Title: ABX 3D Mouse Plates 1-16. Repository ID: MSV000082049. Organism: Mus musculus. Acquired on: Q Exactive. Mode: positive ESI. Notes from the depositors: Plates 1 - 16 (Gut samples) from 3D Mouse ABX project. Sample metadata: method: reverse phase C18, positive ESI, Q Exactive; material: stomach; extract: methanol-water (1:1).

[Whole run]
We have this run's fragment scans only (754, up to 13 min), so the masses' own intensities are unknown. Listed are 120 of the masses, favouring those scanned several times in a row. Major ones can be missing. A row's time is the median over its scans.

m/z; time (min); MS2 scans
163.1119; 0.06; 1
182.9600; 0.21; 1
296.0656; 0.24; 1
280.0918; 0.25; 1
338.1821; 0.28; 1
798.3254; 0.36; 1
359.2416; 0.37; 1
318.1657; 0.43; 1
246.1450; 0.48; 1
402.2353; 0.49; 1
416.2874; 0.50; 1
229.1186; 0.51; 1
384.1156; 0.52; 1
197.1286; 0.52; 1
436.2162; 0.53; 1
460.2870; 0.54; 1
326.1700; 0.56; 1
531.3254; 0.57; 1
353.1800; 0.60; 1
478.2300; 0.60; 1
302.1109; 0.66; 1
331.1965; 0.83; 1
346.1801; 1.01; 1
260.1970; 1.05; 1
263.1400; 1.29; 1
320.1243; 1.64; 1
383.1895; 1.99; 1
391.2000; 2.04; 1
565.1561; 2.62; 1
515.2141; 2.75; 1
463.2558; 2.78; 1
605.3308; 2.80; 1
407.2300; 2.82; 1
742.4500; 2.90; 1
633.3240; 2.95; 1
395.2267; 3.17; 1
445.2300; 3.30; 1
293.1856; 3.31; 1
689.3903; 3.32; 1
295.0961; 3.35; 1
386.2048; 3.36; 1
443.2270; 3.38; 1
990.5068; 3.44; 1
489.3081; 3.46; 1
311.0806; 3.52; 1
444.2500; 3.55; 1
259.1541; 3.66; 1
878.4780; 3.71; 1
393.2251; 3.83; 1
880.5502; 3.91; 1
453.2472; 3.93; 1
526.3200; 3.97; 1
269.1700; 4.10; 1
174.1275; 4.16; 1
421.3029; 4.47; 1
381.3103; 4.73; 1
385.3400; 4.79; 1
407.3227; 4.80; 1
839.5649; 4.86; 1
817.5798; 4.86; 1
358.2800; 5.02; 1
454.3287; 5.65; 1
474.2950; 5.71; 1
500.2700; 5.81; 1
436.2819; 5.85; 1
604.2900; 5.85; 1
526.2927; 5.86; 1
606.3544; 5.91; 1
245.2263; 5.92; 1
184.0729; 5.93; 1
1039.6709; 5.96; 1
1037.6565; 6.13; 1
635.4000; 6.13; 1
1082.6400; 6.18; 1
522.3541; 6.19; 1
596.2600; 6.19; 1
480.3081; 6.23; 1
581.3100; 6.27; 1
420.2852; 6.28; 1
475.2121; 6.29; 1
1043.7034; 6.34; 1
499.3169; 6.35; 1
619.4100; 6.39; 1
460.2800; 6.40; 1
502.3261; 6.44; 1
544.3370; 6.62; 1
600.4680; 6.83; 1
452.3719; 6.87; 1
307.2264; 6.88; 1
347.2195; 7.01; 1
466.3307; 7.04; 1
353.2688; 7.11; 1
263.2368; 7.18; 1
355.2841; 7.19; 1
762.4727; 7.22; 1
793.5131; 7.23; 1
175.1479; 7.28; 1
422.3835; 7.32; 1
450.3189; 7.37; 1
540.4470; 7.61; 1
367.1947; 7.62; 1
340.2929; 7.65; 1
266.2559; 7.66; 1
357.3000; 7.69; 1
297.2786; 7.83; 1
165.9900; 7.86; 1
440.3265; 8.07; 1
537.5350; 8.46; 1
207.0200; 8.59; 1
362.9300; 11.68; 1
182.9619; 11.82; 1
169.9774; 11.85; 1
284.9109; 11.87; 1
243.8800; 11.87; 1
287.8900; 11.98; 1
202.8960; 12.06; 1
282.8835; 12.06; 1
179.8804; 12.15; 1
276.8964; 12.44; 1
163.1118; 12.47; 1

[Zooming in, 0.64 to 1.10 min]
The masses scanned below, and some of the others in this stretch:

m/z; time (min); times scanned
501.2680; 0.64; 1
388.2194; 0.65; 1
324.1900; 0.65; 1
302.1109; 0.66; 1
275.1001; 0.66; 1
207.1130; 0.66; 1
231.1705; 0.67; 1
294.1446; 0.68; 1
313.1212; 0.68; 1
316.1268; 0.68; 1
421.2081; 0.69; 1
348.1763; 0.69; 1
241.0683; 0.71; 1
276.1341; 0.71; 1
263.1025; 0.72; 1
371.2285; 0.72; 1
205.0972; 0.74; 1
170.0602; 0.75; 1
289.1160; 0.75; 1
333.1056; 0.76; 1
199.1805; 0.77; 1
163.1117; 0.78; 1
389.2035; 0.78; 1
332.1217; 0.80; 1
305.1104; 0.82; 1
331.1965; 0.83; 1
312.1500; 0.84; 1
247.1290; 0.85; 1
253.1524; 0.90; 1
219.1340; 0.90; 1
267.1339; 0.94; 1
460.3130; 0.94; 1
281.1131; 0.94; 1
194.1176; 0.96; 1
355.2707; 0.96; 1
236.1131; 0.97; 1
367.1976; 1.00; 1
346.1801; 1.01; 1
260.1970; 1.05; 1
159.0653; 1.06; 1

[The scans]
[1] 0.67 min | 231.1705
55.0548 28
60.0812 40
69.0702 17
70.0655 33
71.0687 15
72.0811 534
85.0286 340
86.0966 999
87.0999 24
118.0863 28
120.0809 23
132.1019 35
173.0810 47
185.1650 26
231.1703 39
Tentatively ValylIsoleucine, CCC(C)C(NC(=O)C(N)C(C)C)C(=O)O or a related isomer (C11H22N2O3, [M+H]+). Confidence 0.52.
Peak assignments: 72.0811: C4H10N+; 85.0286: C4H5O2+; 86.0966: C5H12N+; 231.1703: precursor

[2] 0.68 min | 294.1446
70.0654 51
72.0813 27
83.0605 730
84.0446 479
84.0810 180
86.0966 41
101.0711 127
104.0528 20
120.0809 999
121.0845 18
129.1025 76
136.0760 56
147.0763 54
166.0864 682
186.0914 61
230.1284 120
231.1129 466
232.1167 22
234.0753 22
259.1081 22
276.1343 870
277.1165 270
Tentatively Gln-Phe, NC(=O)CCC(N)C(=O)NC(Cc1ccccc1)C(=O)O or a related isomer (C14H19N3O4, [M+H]+). Confidence 0.69.
Peak assignments: 70.0654: C4H8N+; 83.0605: C4H7N2+; 84.0446: C4H6NO+; 84.0810: C5H10N+; 86.0966: C5H12N+; 101.0711: C4H9N2O+; 120.0809: C8H10N+; 129.1025: C6H13N2O+; 136.0760: C8H10NO+; 147.0763: C5H11N2O3+; 166.0864: C9H12NO2+; 186.0914: C12H12NO+; 230.1284: C13H16N3O+ loss of CH2O2 + H2O; 231.1129: C13H15N2O2+ loss of CH5NO2; 276.1343: C14H18N3O3+ loss of H2O

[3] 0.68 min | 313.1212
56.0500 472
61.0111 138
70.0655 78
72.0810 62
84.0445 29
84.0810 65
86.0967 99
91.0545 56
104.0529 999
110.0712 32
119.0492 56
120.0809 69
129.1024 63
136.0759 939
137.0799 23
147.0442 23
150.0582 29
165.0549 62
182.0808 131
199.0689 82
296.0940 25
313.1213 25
Likely Methionyl-tyrosine, CSCCC(N)C(=O)NC(Cc1ccc(O)cc1)C(=O)O or a close isomer (C14H20N2O4S, [M+H]+). Confidence 0.74. Class: Carboxylic acids and derivatives.
Peak assignments: 56.0500: C3H6N+; 61.0111: C2H5S+; 70.0655: C4H8N+; 72.0810: C4H10N+; 84.0810: C5H10N+; 86.0967: C5H12N+; 91.0545: C7H7+; 104.0529: C4H10NS+; 119.0492: C8H7O+; 120.0809: C8H10N+; 129.1024: C6H13N2O+; 136.0759: C8H10NO+; 165.0549: C9H9O3+; 182.0808: C9H12NO3+; 313.1213: precursor

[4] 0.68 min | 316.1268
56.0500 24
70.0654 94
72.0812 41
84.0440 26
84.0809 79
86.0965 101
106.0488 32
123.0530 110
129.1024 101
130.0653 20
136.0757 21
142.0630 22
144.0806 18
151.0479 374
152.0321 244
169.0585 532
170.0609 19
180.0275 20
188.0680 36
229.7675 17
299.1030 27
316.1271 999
Elutes with scan 2, and the two masses fit one molecule, C14H19N3O4, as [M+H]+ there and [M+Na]+ here. Going by this scan only: Likely Phe-Gln, NC(=O)CCC(NC(=O)C(N)Cc1ccccc1)C(=O)O or a close isomer (C14H19N3O4, [M+Na]+). Confidence 0.90.
Peak assignments: 56.0500: C3H6N+; 70.0654: C4H8N+; 72.0812: C4H10N+; 84.0440: C4H6NO+; 84.0809: C5H10N+; 86.0965: C5H12N+; 123.0530: C4H8N2NaO+; 129.1024: C6H13N2O+; 142.0630: C8H9NNa+; 151.0479: C5H8N2NaO2+; 152.0321: C5H7NNaO3+; 169.0585: C5H10N2NaO3+; 188.0680: C9H11NNaO2+; 316.1271: precursor

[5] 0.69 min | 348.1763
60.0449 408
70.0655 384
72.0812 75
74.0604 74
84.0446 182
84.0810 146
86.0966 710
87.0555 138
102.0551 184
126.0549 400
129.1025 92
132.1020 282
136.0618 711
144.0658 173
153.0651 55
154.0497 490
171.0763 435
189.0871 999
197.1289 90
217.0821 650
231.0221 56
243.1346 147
Tentatively Ser-Glu-Ile, CCC(C)C(NC(=O)C(CCC(=O)O)NC(=O)C(N)CO)C(=O)O or a related isomer (C14H25N3O7, [M+H]+). Confidence 0.51.
Peak assignments: 60.0449: C2H6NO+; 70.0655: C4H8N+; 72.0812: C4H10N+; 74.0604: C3H8NO+; 84.0446: C4H6NO+; 84.0810: C5H10N+; 86.0966: C5H12N+; 87.0555: C3H7N2O+; 102.0551: C4H8NO2+; 126.0549: C6H8NO2+; 129.1025: C6H13N2O+; 132.1020: C6H14NO2+; 144.0658: C6H10NO3+; 153.0651: C7H9N2O2+; 154.0497: C7H8NO3+; 171.0763: C7H11N2O3+; 189.0871: C7H13N2O4+; 197.1289: C10H17N2O2+; 217.0821: C8H13N2O5+; 243.1346: C11H19N2O4+
Structure candidates for C14H25N3O7 [M+H]+, most likely first: Ser-Glu-Ile, CCC(C)C(NC(=O)C(CCC(=O)O)NC(=O)C(N)CO)C(=O)O 0.12; Ser-Glu-Leu, CC(C)CC(NC(=O)C(CCC(=O)O)NC(=O)C(N)CO)C(=O)O 0.12; other 0.76

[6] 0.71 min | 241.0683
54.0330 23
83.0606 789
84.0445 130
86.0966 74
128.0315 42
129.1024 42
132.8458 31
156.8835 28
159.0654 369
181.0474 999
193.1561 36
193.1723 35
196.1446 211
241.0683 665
Likely triacetin, CC(=O)OCC(COC(C)=O)OC(C)=O (C9H14O6, [M+Na]+). Confidence 0.84. Class: Glycerolipids.
Peak assignments: 159.0654: C7H11O4+ loss of C2H3NaO2; 181.0474: C7H10NaO4+ loss of C2H4O2; 241.0683: precursor
Structure candidates for C9H14O6 [M+Na]+, most likely first: triacetin, CC(=O)OCC(COC(C)=O)OC(C)=O 0.84; other 0.16

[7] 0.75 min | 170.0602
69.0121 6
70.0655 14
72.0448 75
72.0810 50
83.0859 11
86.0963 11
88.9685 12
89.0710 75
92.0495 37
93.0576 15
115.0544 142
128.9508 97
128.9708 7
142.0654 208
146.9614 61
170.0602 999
Tentatively Indoleacrylic acid, O=C(O)C=Cc1c[nH]c2ccccc12 (C11H9NO2, [M+H-H2O]+).

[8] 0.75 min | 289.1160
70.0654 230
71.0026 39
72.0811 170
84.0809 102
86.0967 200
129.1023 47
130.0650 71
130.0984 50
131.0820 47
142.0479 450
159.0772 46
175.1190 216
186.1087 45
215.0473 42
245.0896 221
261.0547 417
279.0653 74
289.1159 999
Likely H-Thr-Phe-OH, CC(O)C(N)C(=O)NC(Cc1ccccc1)C(=O)O or a close isomer (C13H18N2O4, [M+Na]+). Confidence 0.89.
Peak assignments: 70.0654: C4H8N+; 72.0811: C4H10N+; 84.0809: C5H10N+; 86.0967: C5H12N+; 129.1023: C6H13N2O+; 130.0650: C9H8N+; 131.0820: C5H11N2O2+; 142.0479: C4H9NNaO3+; 245.0896: C11H14N2NaO3+ loss of C2H4O; 289.1159: precursor

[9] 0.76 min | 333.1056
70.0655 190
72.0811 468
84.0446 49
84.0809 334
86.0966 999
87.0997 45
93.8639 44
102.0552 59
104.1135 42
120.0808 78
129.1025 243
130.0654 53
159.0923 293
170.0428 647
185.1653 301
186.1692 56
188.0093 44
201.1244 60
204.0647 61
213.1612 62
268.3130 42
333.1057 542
Likely formula C14H18N2O6 ([M+Na]+, ion C14H18N2NaO6+). Confidence 0.89.
Peak assignments: 70.0655: C4H8N+; 72.0811: C4H10N+; 84.0446: C4H6NO+; 84.0809: C5H10N+; 86.0966: C5H12N+; 102.0552: C4H8NO2+; 120.0808: C8H10N+; 129.1025: C6H13N2O+; 130.0654: C9H8N+; 159.0923: C10H11N2+; 170.0428: C5H9NNaO4+; 333.1057: precursor

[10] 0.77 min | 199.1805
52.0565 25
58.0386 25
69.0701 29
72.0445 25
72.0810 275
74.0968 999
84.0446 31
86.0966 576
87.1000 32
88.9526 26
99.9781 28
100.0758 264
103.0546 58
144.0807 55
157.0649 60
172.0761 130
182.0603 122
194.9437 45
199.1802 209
The ion is C11H23N2O+. This scan alone may not settle the call. Confidence 0.92.
Peak assignments: 72.0810: C4H10N+; 74.0968: C4H12N+; 86.0966: C5H12N+; 100.0758: C5H10NO+ loss of C6H13N; 103.0546: C8H7+; 199.1802: precursor

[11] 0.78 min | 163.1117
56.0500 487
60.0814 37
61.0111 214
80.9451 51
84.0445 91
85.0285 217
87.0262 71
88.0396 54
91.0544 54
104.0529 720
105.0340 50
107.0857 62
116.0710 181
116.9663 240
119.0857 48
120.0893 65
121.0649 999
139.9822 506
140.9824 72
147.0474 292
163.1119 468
Likely formula C11H14O ([M+H]+, ion C11H15O+). Some main peaks are unassigned, so the spectrum may be mixed.

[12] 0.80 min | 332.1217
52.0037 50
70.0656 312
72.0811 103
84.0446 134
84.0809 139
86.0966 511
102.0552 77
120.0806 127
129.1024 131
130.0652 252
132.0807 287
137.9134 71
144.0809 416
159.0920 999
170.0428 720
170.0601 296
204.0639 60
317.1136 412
Ion formula probably C14H19N3NaO5+. This ion alone may not settle the call. Confidence 0.65.
Peak assignments: 70.0656: C4H8N+; 72.0811: C4H10N+; 84.0446: C4H6NO+; 84.0809: C5H10N+; 86.0966: C5H12N+; 102.0552: C4H8NO2+; 120.0806: C8H10N+; 129.1024: C6H13N2O+; 130.0652: C9H8N+; 132.0807: C9H10N+; 144.0809: C10H10N+; 159.0920: C10H11N2+; 170.0428: C5H9NNaO4+; 170.0601: C11H8NO+; 204.0639: C9H11NNaO3+

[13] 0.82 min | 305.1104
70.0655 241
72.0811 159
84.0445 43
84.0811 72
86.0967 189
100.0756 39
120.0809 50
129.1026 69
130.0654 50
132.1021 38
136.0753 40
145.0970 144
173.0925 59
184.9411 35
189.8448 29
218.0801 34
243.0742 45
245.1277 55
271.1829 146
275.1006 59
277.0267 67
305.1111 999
Likely formula C13H18N2O5 ([M+Na]+, ion C13H18N2NaO5+). Confidence 0.86. Class: Carboxylic acids and derivatives.
Peak assignments: 70.0655: C4H8N+; 72.0811: C4H10N+; 84.0445: C4H6NO+; 84.0811: C5H10N+; 86.0967: C5H12N+; 100.0756: C5H10NO+; 120.0809: C8H10N+; 129.1026: C6H13N2O+; 130.0654: C9H8N+; 132.1021: C6H14NO2+; 136.0753: C8H10NO+; 145.0970: C6H13N2O2+; 173.0925: C7H13N2O3+; 243.0742: C11H12N2NaO3+ loss of C2H6O2; 275.1006: C12H16N2NaO4+ loss of CH2O; 305.1111: precursor

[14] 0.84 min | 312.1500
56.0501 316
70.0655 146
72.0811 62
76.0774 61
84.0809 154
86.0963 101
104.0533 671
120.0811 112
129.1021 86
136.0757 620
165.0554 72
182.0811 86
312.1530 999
Fragments with one fitting formula: 129.1021 C6H13N2O+, 120.0811 C8H10N+, 86.0963 C5H12N+, 84.0809 C5H10N+, 72.0811 C4H10N+, 70.0655 C4H8N+, 56.0501 C3H6N+. Often a marker: 120.0811 (phenylalanine immonium), 86.0963 (leucine or isoleucine immonium), 84.0809 (lysine or pipecolate immonium); isomers are possible.

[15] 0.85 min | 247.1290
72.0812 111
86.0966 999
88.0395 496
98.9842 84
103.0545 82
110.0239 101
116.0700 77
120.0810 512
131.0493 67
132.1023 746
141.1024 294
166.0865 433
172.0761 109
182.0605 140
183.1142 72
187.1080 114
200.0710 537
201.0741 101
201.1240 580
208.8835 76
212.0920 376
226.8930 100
Tentatively aspartylleucine, CC(C)CC(NC(=O)C(N)CC(=O)O)C(=O)O or a related isomer (C10H18N2O5, [M+H]+). Confidence 0.61.
Peak assignments: 72.0812: C4H10N+; 86.0966: C5H12N+; 88.0395: C3H6NO2+; 103.0545: C8H7+; 110.0239: C5H4NO2+; 116.0700: C5H10NO2+; 120.0810: C8H10N+; 131.0493: C9H7O+; 132.1023: C6H14NO2+; 141.1024: C7H13N2O+; 166.0865: C9H12NO2+; 187.1080: C8H15N2O3+ loss of C2H4O2; 201.1240: C9H17N2O3+ loss of CH2O2; 212.0920: C10H14NO4+ loss of H2O + NH3

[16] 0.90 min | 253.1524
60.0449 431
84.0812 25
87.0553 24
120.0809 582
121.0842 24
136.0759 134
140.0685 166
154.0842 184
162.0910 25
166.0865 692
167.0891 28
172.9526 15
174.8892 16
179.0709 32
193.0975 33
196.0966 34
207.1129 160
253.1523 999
Likely formula C11H22N2O3 ([M+Na]+, ion C11H22N2NaO3+). Confidence 0.82. Class: Carboxylic acids and derivatives.
Peak assignments: 60.0449: C2H6NO+; 120.0809: C8H10N+; 136.0759: C8H10NO+; 140.0685: C5H11NNaO2+; 154.0842: C6H13NNaO2+ loss of C5H9NO; 166.0865: C9H12NO2+; 253.1523: precursor

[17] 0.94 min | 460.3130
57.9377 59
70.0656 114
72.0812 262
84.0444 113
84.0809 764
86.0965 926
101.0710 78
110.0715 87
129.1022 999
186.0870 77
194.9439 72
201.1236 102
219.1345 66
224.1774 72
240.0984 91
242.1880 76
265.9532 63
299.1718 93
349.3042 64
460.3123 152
Likely formula C21H41N5O6 ([M+H]+, ion C21H42N5O6+). Confidence 0.88.
Peak assignments: 70.0656: C4H8N+; 72.0812: C4H10N+; 84.0444: C4H6NO+; 84.0809: C5H10N+; 86.0965: C5H12N+; 101.0710: C4H9N2O+; 110.0715: C5H8N3+; 129.1022: C6H13N2O+; 186.0870: C7H12N3O3+; 201.1236: C9H17N2O3+; 219.1345: C9H19N2O4+; 240.0984: C10H14N3O4+; 299.1718: C13H23N4O4+; 460.3123: precursor
Structure candidates for C21H41N5O6 [M+H]+, most likely first: CC(C)CC(NC(=O)C(NC(=O)C(N)CCCCN)C(C)C)C(=O)NC(C(=O)O)C(C)O (in silico) 0.08; CCC(C)C(NC(=O)C(NC(=O)C(N)CCCCN)C(C)C)C(=O)NC(C(=O)O)C(C)O (in silico) 0.03; other 0.89

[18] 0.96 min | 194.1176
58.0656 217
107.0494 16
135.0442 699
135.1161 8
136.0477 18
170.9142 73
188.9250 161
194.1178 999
Tentatively (4-carboxyphenyl)methyl-trimethylazanium, C[N+](C)(C)Cc1ccc(C(=O)O)cc1 or a related isomer (C11H16NO2, [M]+). Confidence 0.52.
Peak assignments: 58.0656: C3H8N+; 135.0442: C8H7O2+ loss of C3H9N; 194.1178: precursor
Structure candidates for C11H16NO2 [M]+, most likely first: (4-carboxyphenyl)methyl-trimethylazanium, C[N+](C)(C)Cc1ccc(C(=O)O)cc1 0.43; (3-carboxyphenyl)methyl-trimethylazanium, C[N+](C)(C)Cc1cccc(C(=O)O)c1 0.03; other 0.54

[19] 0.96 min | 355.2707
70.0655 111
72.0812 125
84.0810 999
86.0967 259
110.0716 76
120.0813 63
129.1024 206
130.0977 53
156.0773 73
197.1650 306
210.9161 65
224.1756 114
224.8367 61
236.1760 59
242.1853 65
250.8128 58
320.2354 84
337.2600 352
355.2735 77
Likely formula C18H34N4O3 ([M+H]+, ion C18H35N4O3+). Confidence 0.71.
Peak assignments: 70.0655: C4H8N+; 72.0812: C4H10N+; 84.0810: C5H10N+; 86.0967: C5H12N+; 110.0716: C5H8N3+; 120.0813: C8H10N+; 129.1024: C6H13N2O+; 130.0977: C5H12N3O+; 156.0773: C6H10N3O2+; 197.1650: C11H21N2O+; 224.1756: C12H22N3O+; 236.1760: C13H22N3O+; 337.2600: C18H33N4O2+ loss of H2O; 355.2735: precursor

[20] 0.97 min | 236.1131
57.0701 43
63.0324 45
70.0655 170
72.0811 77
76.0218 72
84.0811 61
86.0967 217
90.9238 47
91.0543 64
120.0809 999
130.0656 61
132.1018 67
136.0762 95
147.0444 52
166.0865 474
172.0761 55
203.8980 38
The ion is C9H18NO6+. This scan alone may not settle the call. Confidence 0.93.
Peak assignments: 57.0701: C4H9+; 91.0543: C7H7+; 147.0444: C9H7O2+

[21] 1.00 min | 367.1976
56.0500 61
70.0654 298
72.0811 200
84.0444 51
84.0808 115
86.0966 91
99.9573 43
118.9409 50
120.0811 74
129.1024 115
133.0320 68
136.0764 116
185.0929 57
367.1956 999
Ranked ion formulas (unconfirmed): C17H27N4O5+ 0.65. Top candidate: [M+H]+ of C17H26N4O5. Under C17H27N4O5+: fragment formulas: 185.0929 C8H13N2O3+, 136.0764 C8H10NO+, 129.1024 C6H13N2O+, 120.0811 C8H10N+, 86.0966 C5H12N+, 84.0808 C5H10N+, 84.0444 C4H6NO+, 72.0811 C4H10N+, 70.0654 C4H8N+, 56.0500 C3H6N+.

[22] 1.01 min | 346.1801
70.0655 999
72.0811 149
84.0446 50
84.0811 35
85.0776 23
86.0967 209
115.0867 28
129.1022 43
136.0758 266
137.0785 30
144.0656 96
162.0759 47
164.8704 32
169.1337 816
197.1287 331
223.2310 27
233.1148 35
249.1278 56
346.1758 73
Likely Pro-Val-Met, CSCCC(NC(=O)C(NC(=O)C1CCCN1)C(C)C)C(=O)O or a close isomer (C15H27N3O4S, [M+H]+). Confidence 0.72.
Peak assignments: 70.0655: C4H8N+; 72.0811: C4H10N+; 84.0446: C4H6NO+; 86.0967: C5H12N+; 129.1022: C6H13N2O+; 136.0758: C8H10NO+; 144.0656: C6H10NO3+; 162.0759: C6H12NO4+; 169.1337: C9H17N2O+; 197.1287: C10H17N2O2+; 249.1278: C10H21N2O3S+ loss of C5H7NO; 346.1758: precursor

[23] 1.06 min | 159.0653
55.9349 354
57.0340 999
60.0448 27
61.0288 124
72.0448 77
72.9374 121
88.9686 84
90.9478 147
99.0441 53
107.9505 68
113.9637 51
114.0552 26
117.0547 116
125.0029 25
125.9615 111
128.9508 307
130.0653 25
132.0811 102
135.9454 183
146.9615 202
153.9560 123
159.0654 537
Ion formula probably C7H11O4+.

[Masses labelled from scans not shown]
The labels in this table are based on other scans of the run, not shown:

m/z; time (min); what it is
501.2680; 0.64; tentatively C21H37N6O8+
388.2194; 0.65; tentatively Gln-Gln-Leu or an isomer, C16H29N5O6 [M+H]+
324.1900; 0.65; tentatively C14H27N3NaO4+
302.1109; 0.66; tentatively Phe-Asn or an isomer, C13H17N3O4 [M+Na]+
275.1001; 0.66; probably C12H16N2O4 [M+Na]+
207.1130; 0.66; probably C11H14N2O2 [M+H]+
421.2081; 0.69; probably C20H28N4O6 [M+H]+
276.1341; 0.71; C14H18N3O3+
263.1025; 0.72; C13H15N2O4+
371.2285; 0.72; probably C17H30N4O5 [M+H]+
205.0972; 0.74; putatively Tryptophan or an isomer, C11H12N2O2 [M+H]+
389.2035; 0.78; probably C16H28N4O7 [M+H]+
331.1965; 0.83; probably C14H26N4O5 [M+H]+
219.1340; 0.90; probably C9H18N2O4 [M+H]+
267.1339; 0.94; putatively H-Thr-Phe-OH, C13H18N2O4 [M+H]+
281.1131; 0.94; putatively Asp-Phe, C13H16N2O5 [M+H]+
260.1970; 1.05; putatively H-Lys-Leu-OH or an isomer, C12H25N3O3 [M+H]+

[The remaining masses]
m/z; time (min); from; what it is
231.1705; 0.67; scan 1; tentatively ValylIsoleucine or an isomer, C11H22N2O3 [M+H]+
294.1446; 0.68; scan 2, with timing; tentatively Gln-Phe or an isomer, C14H19N3O4 [M+H]+, though it may just be [M+H]+ of the molecule that gives 316.1268 (likely Phe-Gln or an isomer)
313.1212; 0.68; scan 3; likely Methionyl-tyrosine or an isomer, C14H20N2O4S [M+H]+
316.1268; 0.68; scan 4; likely Phe-Gln or an isomer, C14H19N3O4 [M+Na]+
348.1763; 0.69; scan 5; tentatively Ser-Glu-Ile or an isomer, C14H25N3O7 [M+H]+
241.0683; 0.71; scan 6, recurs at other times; likely triacetin, C9H14O6 [M+Na]+ (perhaps background, or a peak's tail)
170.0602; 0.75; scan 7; tentatively Indoleacrylic acid, C11H9NO2 [M+H-H2O]+
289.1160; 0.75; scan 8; likely H-Thr-Phe-OH or an isomer, C13H18N2O4 [M+Na]+
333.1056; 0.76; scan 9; probably C14H18N2O6 [M+Na]+
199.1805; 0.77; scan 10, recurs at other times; probably C11H23N2O+ (perhaps background, or a peak's tail)
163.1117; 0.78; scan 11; probably C11H14O [M+H]+ (the spectrum may be mixed)
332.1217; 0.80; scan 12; tentatively C14H19N3NaO5+
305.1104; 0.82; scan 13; probably C13H18N2O5 [M+Na]+
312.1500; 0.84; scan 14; unknown
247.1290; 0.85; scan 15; tentatively aspartylleucine or an isomer, C10H18N2O5 [M+H]+
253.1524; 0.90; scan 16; probably C11H22N2O3 [M+Na]+
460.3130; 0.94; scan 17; probably C21H41N5O6 [M+H]+
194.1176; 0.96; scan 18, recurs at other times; tentatively (4-carboxyphenyl)methyl-trimethylazanium or an isomer, C11H16NO2 [M]+, usually a lab contaminant (perhaps background, or a peak's tail)
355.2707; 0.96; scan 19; probably C18H34N4O3 [M+H]+
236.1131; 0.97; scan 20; probably C9H18NO6+
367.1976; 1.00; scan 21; unknown
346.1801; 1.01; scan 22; likely Pro-Val-Met or an isomer, C15H27N3O4S [M+H]+
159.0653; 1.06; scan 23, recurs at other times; tentatively C7H11O4+ (perhaps background, or a peak's tail)